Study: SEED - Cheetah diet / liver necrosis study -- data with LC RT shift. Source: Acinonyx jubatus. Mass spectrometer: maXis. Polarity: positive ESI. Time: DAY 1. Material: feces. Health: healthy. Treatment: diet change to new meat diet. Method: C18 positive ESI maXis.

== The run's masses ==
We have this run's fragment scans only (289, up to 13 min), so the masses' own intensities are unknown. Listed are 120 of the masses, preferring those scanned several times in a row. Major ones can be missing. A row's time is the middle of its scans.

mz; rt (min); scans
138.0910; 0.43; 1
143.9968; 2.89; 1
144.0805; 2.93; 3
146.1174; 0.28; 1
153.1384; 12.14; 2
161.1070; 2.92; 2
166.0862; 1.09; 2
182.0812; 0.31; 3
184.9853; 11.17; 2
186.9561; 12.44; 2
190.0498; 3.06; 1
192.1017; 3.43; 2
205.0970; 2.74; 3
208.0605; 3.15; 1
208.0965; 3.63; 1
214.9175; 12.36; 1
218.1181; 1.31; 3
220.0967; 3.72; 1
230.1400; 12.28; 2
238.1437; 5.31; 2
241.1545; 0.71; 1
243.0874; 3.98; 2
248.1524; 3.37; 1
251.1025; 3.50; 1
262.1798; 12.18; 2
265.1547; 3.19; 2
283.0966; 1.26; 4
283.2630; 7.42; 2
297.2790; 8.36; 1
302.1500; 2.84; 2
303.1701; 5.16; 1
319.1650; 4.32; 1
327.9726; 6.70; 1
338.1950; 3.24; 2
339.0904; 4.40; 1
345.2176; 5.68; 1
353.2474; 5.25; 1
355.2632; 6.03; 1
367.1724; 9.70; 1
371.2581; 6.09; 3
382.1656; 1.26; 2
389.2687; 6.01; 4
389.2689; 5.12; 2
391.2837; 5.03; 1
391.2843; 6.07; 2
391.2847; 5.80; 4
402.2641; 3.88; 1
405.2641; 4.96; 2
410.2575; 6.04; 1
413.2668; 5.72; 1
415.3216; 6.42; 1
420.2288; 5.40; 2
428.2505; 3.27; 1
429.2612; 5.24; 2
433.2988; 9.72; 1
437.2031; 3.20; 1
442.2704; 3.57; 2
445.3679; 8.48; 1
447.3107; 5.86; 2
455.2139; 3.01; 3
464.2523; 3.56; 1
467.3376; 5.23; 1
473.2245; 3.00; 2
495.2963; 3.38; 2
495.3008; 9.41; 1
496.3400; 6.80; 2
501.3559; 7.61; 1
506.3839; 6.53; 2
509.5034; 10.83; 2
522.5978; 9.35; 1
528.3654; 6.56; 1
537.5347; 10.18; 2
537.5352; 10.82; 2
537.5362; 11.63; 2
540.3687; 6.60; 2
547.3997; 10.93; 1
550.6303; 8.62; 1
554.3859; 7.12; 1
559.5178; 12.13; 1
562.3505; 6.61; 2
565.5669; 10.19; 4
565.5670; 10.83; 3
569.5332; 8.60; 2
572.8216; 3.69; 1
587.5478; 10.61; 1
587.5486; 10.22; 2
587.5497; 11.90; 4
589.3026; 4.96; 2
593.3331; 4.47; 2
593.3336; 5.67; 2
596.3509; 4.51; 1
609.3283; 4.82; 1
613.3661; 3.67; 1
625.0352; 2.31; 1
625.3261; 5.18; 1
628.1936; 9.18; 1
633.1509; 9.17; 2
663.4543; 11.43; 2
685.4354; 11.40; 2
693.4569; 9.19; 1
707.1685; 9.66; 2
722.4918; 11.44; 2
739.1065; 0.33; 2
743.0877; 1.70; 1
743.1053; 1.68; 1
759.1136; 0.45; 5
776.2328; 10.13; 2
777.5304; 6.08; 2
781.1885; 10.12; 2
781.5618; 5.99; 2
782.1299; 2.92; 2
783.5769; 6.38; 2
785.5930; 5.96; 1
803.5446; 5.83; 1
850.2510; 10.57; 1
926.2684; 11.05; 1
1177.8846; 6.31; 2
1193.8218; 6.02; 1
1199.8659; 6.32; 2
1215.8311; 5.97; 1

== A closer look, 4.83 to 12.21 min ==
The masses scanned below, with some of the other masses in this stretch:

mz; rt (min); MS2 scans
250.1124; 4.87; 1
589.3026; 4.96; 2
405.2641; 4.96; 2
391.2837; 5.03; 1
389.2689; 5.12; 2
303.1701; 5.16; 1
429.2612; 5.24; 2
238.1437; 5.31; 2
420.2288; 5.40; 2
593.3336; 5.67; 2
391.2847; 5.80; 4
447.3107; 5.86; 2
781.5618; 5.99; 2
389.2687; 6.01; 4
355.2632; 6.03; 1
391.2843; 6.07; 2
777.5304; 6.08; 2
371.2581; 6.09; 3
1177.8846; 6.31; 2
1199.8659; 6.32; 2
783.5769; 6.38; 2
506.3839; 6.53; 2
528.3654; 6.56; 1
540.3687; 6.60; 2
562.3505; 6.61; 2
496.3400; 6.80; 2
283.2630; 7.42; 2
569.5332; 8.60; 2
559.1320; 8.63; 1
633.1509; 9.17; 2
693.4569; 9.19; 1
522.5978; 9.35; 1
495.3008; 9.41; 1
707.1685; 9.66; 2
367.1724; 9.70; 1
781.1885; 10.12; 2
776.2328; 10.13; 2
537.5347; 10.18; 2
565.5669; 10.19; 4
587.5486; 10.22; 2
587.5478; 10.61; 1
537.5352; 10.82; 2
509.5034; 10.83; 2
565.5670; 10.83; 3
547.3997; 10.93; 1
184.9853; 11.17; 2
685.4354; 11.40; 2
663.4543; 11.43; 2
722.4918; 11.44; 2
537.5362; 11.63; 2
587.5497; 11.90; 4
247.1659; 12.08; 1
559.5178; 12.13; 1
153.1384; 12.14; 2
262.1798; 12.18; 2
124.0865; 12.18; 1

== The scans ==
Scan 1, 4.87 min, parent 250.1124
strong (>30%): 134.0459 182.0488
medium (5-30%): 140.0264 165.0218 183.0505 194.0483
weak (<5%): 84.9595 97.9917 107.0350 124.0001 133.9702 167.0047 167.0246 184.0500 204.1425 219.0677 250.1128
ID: Ion C11H16N5S+, likely [M+H]+ of C11H15N5S; structure open. (p = 0.96).
Chance of each structure for C11H15N5S [M+H]+:
- N-(3-methylbut-2-enyl)-2-methylsulfanyl-7H-purin-6-amine, CSc1nc(NCC=C(C)C)c2[nH]cnc2n1: 0.34
- none of these: 0.66
Assigned peaks:
- 134.0459 C5H4N5+
- 165.0218 C6H5N4S+ loss of C5H11N
- 182.0488 C6H8N5S+ loss of C5H8
- 194.0483 C7H8N5S+ loss of C4H8
- 250.1128 precursor

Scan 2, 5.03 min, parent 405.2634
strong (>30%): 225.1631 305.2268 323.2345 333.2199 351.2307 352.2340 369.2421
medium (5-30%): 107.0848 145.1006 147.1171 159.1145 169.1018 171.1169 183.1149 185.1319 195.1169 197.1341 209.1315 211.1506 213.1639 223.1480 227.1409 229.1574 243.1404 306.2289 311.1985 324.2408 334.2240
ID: Formula C24H36O5, ion [M+H]+. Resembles 3a-7,12-diketo-cholanic-acid (O=C1CC2CC(O)CCC2(C)C2CC(=O)C3(C)C(C(C)CCC(=O)O)CCC3C12) but not peak for peak; possibly an isomer.
Assigned peaks:
- 107.0848 C8H11+
- 145.1006 C11H13+
- 147.1171 C11H15+
- 169.1018 C13H13+
- 171.1169 C13H15+
- 185.1319 C14H17+
- 195.1169 C15H15+
- 209.1315 C16H17+
- 229.1574 C16H21O+
- 305.2268 C23H29+
- 311.1985 C21H27O2+
- 323.2345 C23H31O+
- 333.2199 C24H29O+
- 351.2307 C24H31O2+ loss of 3 H2O
- 369.2421 C24H33O3+ loss of 2 H2O

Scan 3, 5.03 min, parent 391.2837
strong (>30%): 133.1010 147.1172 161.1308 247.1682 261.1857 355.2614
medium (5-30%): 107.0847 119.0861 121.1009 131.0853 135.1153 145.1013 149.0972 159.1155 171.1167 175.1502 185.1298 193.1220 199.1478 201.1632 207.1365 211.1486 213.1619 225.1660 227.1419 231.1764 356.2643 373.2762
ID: Ion C24H39O4+, likely [M+H]+ of C24H38O4; structure open. (p = 0.77).
Chance of each structure:
- CC(CCC(=O)O)C1CCC2C3CC(=O)C4CC(O)CCC4(C)C3CCC12C as [M+H]+: 0.16
- 3beta,7beta-Dihydroxychol-5-en-24-oic Acid, CC(CCC(=O)O)C1CCC2C3C(O)C=C4CC(O)CCC4(C)C3CCC12C as [M+H]+: 0.06
- Muricholic acid, CC(CCC(=O)O)C1CCC2C3C(O)C(O)C4CC(O)CCC4(C)C3CCC12C as [M+H-H2O]+: 0.04
- 12alpha-hydroxy-3-oxo-5beta-cholan-24-oate, CC(CCC(=O)O)C1CCC2C3CCC4CC(=O)CCC4(C)C3CC(O)C12C as [M+H]+: 0.04
- none of these: 0.70
Assigned peaks:
- 107.0847 C8H11+
- 119.0861 C9H11+
- 121.1009 C9H13+
- 131.0853 C10H11+
- 133.1010 C10H13+
- 145.1013 C11H13+
- 147.1172 C11H15+
- 171.1167 C13H15+
- 193.1220 C12H17O2+
- 199.1478 C15H19+
- 201.1632 C15H21+
- 207.1365 C13H19O2+
- 211.1486 C16H19+
- 247.1682 C16H23O2+
- 261.1857 C17H25O2+
- 355.2614 C24H35O2+ loss of 2 H2O

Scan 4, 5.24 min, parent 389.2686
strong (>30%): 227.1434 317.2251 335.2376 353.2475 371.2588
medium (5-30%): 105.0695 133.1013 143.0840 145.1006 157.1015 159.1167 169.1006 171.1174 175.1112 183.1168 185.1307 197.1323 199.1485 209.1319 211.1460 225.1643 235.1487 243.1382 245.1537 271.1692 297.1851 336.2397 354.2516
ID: Composition C24H37O4+; not identified further. (p = 1.00).
Assigned peaks:
- 105.0695 C8H9+
- 133.1013 C10H13+
- 145.1006 C11H13+
- 157.1015 C12H13+
- 159.1167 C12H15+
- 169.1006 C13H13+
- 171.1174 C13H15+
- 175.1112 C12H15O+
- 183.1168 C14H15+
- 197.1323 C15H17+
- 199.1485 C15H19+
- 209.1319 C16H17+
- 225.1643 C17H21+
- 227.1434 C16H19O+
- 243.1382 C16H19O2+
- 245.1537 C16H21O2+
- 271.1692 C18H23O2+
- 317.2251 C24H29+
- 335.2376 C24H31O+ loss of 3 H2O
- 353.2475 C24H33O2+ loss of 2 H2O
- 371.2588 C24H35O3+ loss of H2O

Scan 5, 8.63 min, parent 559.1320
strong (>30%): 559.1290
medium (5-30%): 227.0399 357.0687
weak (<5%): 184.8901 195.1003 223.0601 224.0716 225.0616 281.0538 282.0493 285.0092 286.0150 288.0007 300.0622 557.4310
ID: Reads as siloxane background ion. A better scan would help confirm this. (p = 0.93)

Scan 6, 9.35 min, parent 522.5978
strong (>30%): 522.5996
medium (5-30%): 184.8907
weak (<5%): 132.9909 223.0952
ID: Ion formula probably C36H76N+.

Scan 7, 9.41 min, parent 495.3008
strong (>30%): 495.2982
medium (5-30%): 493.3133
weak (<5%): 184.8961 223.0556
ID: Ion formula probably C33H39N2O2+. A better scan would help confirm this.

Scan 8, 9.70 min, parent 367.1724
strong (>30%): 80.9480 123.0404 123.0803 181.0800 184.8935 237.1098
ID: Ion formula probably C17H28NaO7+. This spectrum alone may not be enough to confirm it. Some main peaks are unassigned, so the spectrum may be mixed.

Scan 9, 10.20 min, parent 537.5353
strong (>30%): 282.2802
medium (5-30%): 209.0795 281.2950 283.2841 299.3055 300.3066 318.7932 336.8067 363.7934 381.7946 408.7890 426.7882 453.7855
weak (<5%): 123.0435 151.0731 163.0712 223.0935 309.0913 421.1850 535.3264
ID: [M+H]+ of C34H68N2O2; a weak lead is N-[2-(hexadecanoylamino)ethyl]hexadecanamide, CCCCCCCCCCCCCCCC(=O)NCCNC(=O)CCCCCCCCCCCCCCC or something close to it. (p = 0.63).
Assigned peaks:
- 123.0435 C7H7O2+
- 281.2950 C18H37N2+
- 282.2802 C18H36NO+
- 299.3055 C18H39N2O+

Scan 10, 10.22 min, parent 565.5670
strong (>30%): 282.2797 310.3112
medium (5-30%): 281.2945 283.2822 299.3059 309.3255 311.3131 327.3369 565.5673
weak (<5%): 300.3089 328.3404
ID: Likely N-[2-(hexadecanoylamino)ethyl]octadecanamide, CCCCCCCCCCCCCCCCCC(=O)NCCNC(=O)CCCCCCCCCCCCCCC or a close isomer (C36H72N2O2, [M+H]+). (p = 0.73).
Assigned peaks:
- 281.2945 C18H37N2+
- 282.2797 C18H36NO+
- 299.3059 C18H39N2O+
- 309.3255 C20H41N2+
- 310.3112 C20H40NO+
- 327.3369 C20H43N2O+
- 565.5673 precursor

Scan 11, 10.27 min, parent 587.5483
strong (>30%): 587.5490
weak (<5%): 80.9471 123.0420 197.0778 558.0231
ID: Appears at about the same time as scan 10, and together they fit one molecule, C36H72N2O2, as [M+H]+ there and [M+Na]+ here. So this ion is probably C36H72N2NaO2+.

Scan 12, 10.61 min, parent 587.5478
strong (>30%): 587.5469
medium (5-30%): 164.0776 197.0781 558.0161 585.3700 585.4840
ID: Composition C36H72N2NaO2+; not identified further. This ion alone may not settle the call.

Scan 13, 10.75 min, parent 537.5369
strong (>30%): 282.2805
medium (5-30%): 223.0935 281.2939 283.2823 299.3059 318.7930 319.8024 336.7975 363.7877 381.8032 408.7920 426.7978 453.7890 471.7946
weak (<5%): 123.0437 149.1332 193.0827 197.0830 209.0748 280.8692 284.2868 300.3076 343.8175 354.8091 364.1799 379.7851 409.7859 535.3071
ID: Composition C34H69N2O2+; not identified further. A better scan would help confirm this.

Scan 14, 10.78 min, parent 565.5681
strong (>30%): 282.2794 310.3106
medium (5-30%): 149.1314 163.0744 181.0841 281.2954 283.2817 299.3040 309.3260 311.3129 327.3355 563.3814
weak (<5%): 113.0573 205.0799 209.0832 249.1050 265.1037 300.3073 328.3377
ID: Likely N-[2-(hexadecanoylamino)ethyl]octadecanamide, CCCCCCCCCCCCCCCCCC(=O)NCCNC(=O)CCCCCCCCCCCCCCC or a close isomer (C36H72N2O2, [M+H]+). (p = 0.72).
Assigned peaks:
- 149.1314 C11H17+
- 281.2954 C18H37N2+
- 282.2794 C18H36NO+
- 299.3040 C18H39N2O+
- 309.3260 C20H41N2+
- 310.3106 C20H40NO+
- 327.3355 C20H43N2O+

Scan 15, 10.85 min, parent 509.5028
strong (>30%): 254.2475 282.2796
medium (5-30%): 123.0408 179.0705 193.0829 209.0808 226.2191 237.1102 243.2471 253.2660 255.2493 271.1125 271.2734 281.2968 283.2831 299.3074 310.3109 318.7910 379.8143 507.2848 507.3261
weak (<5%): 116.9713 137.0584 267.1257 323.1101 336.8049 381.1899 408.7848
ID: [M+H]+ of C32H64N2O2; a weak lead is N-[2-(tetradecanoylamino)ethyl]hexadecanamide, CCCCCCCCCCCCCCCC(=O)NCCNC(=O)CCCCCCCCCCCCC or something close to it. A better scan would help confirm this. (p = 0.58).
Assigned peaks:
- 254.2475 C16H32NO+
- 271.2734 C16H35N2O+
- 282.2796 C18H36NO+
- 310.3109 C20H40NO+

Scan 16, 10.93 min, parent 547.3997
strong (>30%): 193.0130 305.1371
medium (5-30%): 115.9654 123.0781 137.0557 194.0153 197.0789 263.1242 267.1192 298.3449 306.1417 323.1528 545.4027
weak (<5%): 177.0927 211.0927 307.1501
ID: Ion C33H55O6+, likely [M+H]+ of C33H54O6; structure open. A better scan would help confirm this. (p = 0.91).
Chance of each structure for C33H54O6 [M+H]+:
- trioctyl benzene-1,2,4-tricarboxylate, CCCCCCCCOC(=O)c1ccc(C(=O)OCCCCCCCC)c(C(=O)OCCCCCCCC)c1: 0.17
- Tris(2-ethylhexyl)trimellitate, CCCCC(CC)COC(=O)c1ccc(C(=O)OCC(CC)CCCC)c(C(=O)OCC(CC)CCCC)c1: 0.12
- tris(6-methylheptyl) benzene-1,2,4-tricarboxylate, CC(C)CCCCCOC(=O)c1ccc(C(=O)OCCCCCC(C)C)c(C(=O)OCCCCCC(C)C)c1: 0.04
- none of these: 0.67
Assigned peaks:
- 193.0130 C9H5O5+
- 305.1371 C17H21O5+

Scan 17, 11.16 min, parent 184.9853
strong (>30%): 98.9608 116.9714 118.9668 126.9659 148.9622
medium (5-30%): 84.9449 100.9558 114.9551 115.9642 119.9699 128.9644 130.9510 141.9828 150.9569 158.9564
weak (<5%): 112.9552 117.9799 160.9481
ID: Reads as inorganic or metal-containing ion. (p = 0.80)

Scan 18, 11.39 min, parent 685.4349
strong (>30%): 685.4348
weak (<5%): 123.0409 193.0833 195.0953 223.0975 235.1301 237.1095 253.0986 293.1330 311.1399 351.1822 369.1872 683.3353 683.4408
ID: Ion formula probably C42H63NaO4P+. A better scan would help confirm this.

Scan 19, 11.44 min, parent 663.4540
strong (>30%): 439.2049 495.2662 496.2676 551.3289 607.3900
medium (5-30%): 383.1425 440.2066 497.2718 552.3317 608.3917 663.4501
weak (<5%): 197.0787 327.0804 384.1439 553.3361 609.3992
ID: Tris(2,4-di-tert-butylphenyl)phosphate, C42H63O4P, [M+H]+, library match (level 2). SMILES CC(C)(C)c1ccc(OP(=O)(Oc2ccc(C(C)(C)C)cc2C(C)(C)C)Oc2ccc(C(C)(C)C)cc2C(C)(C)C)c(C(C)(C)C)c1.
Assigned peaks:
- 439.2049 C26H32O4P+
- 495.2662 C30H40O4P+
- 551.3289 C34H48O4P+
- 607.3900 C38H56O4P+ loss of C4H8
- 663.4501 precursor

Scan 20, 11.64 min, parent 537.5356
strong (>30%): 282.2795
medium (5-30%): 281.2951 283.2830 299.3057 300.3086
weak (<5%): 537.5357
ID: [M+H]+ of C34H68N2O2; a weak lead is N-[2-(hexadecanoylamino)ethyl]hexadecanamide, CCCCCCCCCCCCCCCC(=O)NCCNC(=O)CCCCCCCCCCCCCCC or something close to it. (p = 0.68).
Assigned peaks:
- 281.2951 C18H37N2+
- 282.2795 C18H36NO+
- 299.3057 C18H39N2O+
- 537.5357 precursor

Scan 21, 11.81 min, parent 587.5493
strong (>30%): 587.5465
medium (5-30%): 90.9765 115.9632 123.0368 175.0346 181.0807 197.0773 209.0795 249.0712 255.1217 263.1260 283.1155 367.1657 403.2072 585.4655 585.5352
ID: Composition C36H72N2NaO2+; not identified further. This ion alone may not settle the call.

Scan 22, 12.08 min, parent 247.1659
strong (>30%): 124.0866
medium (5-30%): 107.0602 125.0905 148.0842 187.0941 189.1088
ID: Ion formula probably C12H19N6+. (p = 0.74).
Assigned peaks:
- 107.0602 C6H7N2+
- 124.0866 C6H10N3+

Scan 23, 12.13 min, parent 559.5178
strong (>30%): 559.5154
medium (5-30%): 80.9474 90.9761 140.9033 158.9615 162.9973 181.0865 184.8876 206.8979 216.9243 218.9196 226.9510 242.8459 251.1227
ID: Reads as inorganic or metal-containing ion. (p = 0.65)

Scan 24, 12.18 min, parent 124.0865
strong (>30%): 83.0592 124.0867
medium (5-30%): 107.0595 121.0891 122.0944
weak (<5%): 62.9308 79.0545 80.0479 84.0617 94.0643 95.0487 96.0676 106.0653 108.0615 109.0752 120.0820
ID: Composition C6H10N3+; not identified further.

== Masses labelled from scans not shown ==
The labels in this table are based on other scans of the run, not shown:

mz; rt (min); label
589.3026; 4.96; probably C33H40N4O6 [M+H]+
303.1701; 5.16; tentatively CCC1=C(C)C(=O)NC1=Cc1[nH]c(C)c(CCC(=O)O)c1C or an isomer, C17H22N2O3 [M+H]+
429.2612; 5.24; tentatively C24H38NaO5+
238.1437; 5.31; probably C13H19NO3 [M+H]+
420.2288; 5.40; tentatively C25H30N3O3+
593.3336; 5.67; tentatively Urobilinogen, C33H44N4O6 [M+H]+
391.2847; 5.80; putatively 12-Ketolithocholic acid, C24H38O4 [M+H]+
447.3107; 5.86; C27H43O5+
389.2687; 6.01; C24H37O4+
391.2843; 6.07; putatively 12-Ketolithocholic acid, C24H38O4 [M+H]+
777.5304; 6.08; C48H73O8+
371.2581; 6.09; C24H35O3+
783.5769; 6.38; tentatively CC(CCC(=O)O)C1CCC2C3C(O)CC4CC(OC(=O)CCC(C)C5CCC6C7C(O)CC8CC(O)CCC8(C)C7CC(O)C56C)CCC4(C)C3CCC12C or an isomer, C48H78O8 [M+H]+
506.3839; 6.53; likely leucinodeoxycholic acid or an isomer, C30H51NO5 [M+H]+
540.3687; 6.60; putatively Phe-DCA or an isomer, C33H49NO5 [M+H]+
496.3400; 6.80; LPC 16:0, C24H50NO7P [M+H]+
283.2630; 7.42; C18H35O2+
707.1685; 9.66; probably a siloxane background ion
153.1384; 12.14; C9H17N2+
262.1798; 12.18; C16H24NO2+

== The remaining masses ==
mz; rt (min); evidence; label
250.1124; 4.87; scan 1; probably C11H15N5S [M+H]+
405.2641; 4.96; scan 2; tentatively 3a-7,12-diketo-cholanic-acid or an isomer, C24H36O5 [M+H]+
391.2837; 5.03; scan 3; probably C24H38O4 [M+H]+
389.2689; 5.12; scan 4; C24H37O4+
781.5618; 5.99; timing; probably [2M+H]+ of the molecule that gives 391.2843 (putatively 12-Ketolithocholic acid)
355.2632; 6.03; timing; probably [M+H-2H2O]+ of the molecule that gives 391.2843 (putatively 12-Ketolithocholic acid)
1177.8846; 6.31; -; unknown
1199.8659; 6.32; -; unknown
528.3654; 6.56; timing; probably [M+Na]+ of the molecule that gives 506.3839 (likely leucinodeoxycholic acid or an isomer)
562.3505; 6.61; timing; probably [M+Na]+ of the molecule that gives 540.3687 (putatively Phe-DCA or an isomer)
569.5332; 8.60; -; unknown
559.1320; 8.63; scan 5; probably a siloxane background ion
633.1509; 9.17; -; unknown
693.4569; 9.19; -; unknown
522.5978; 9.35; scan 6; tentatively C36H76N+
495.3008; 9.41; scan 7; tentatively C33H39N2O2+
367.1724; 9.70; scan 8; tentatively C17H28NaO7+ (the spectrum may be mixed)
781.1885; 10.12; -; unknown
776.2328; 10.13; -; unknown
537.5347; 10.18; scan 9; tentatively N-[2-(hexadecanoylamino)ethyl]hexadecanamide or an isomer, C34H68N2O2 [M+H]+, usually a lab contaminant
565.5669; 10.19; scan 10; likely N-[2-(hexadecanoylamino)ethyl]octadecanamide or an isomer, C36H72N2O2 [M+H]+, usually a lab contaminant
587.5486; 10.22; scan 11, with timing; probably [M+Na]+ of the molecule that gives 565.5669 (likely N-[2-(hexadecanoylamino)ethyl]octadecanamide or an isomer), usually a lab contaminant
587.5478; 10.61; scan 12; probably C36H72N2NaO2+
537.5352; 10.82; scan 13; probably C34H69N2O2+
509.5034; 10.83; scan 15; tentatively N-[2-(tetradecanoylamino)ethyl]hexadecanamide or an isomer, C32H64N2O2 [M+H]+, usually a lab contaminant
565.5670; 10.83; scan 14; likely N-[2-(hexadecanoylamino)ethyl]octadecanamide or an isomer, C36H72N2O2 [M+H]+, usually a lab contaminant
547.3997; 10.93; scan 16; probably C33H54O6 [M+H]+
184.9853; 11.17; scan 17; probably an inorganic or metal-containing ion
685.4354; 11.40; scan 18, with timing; probably [M+Na]+ of the molecule that gives 663.4543 (putatively Tris(2,4-di-tert-butylphenyl)phosphate), usually a lab contaminant
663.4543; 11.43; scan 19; putatively Tris(2,4-di-tert-butylphenyl)phosphate, C42H63O4P [M+H]+, usually a lab contaminant
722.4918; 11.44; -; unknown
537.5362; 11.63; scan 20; tentatively N-[2-(hexadecanoylamino)ethyl]hexadecanamide or an isomer, C34H68N2O2 [M+H]+, usually a lab contaminant
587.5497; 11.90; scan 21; probably C36H72N2NaO2+
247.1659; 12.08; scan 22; tentatively C12H19N6+
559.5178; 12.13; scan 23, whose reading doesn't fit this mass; unknown
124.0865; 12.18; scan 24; probably C6H10N3+

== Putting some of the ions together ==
- At 6.07 min, 3 masses probably come from one molecule, putatively 12-Ketolithocholic acid (C24H38O4): 391.2843 [M+H]+, 355.2632 [M+H-2H2O]+ and 781.5618 [2M+H]+.
- At 6.53 min, 2 masses probably come from one molecule, likely leucinodeoxycholic acid or an isomer (C30H51NO5): 506.3839 [M+H]+ and 528.3654 [M+Na]+.
- At 6.60 min, 2 masses probably come from one molecule, putatively Phe-DCA or an isomer (C33H49NO5): 540.3687 [M+H]+ and 562.3505 [M+Na]+.
- At 10.19 min, 2 masses probably come from one molecule, likely N-[2-(hexadecanoylamino)ethyl]octadecanamide or an isomer (C36H72N2O2), usually a lab contaminant: 565.5669 [M+H]+ and 587.5486 [M+Na]+.
- At 11.43 min, 2 masses probably come from one molecule, putatively Tris(2,4-di-tert-butylphenyl)phosphate (C42H63O4P), usually a lab contaminant: 663.4543 [M+H]+ and 685.4354 [M+Na]+.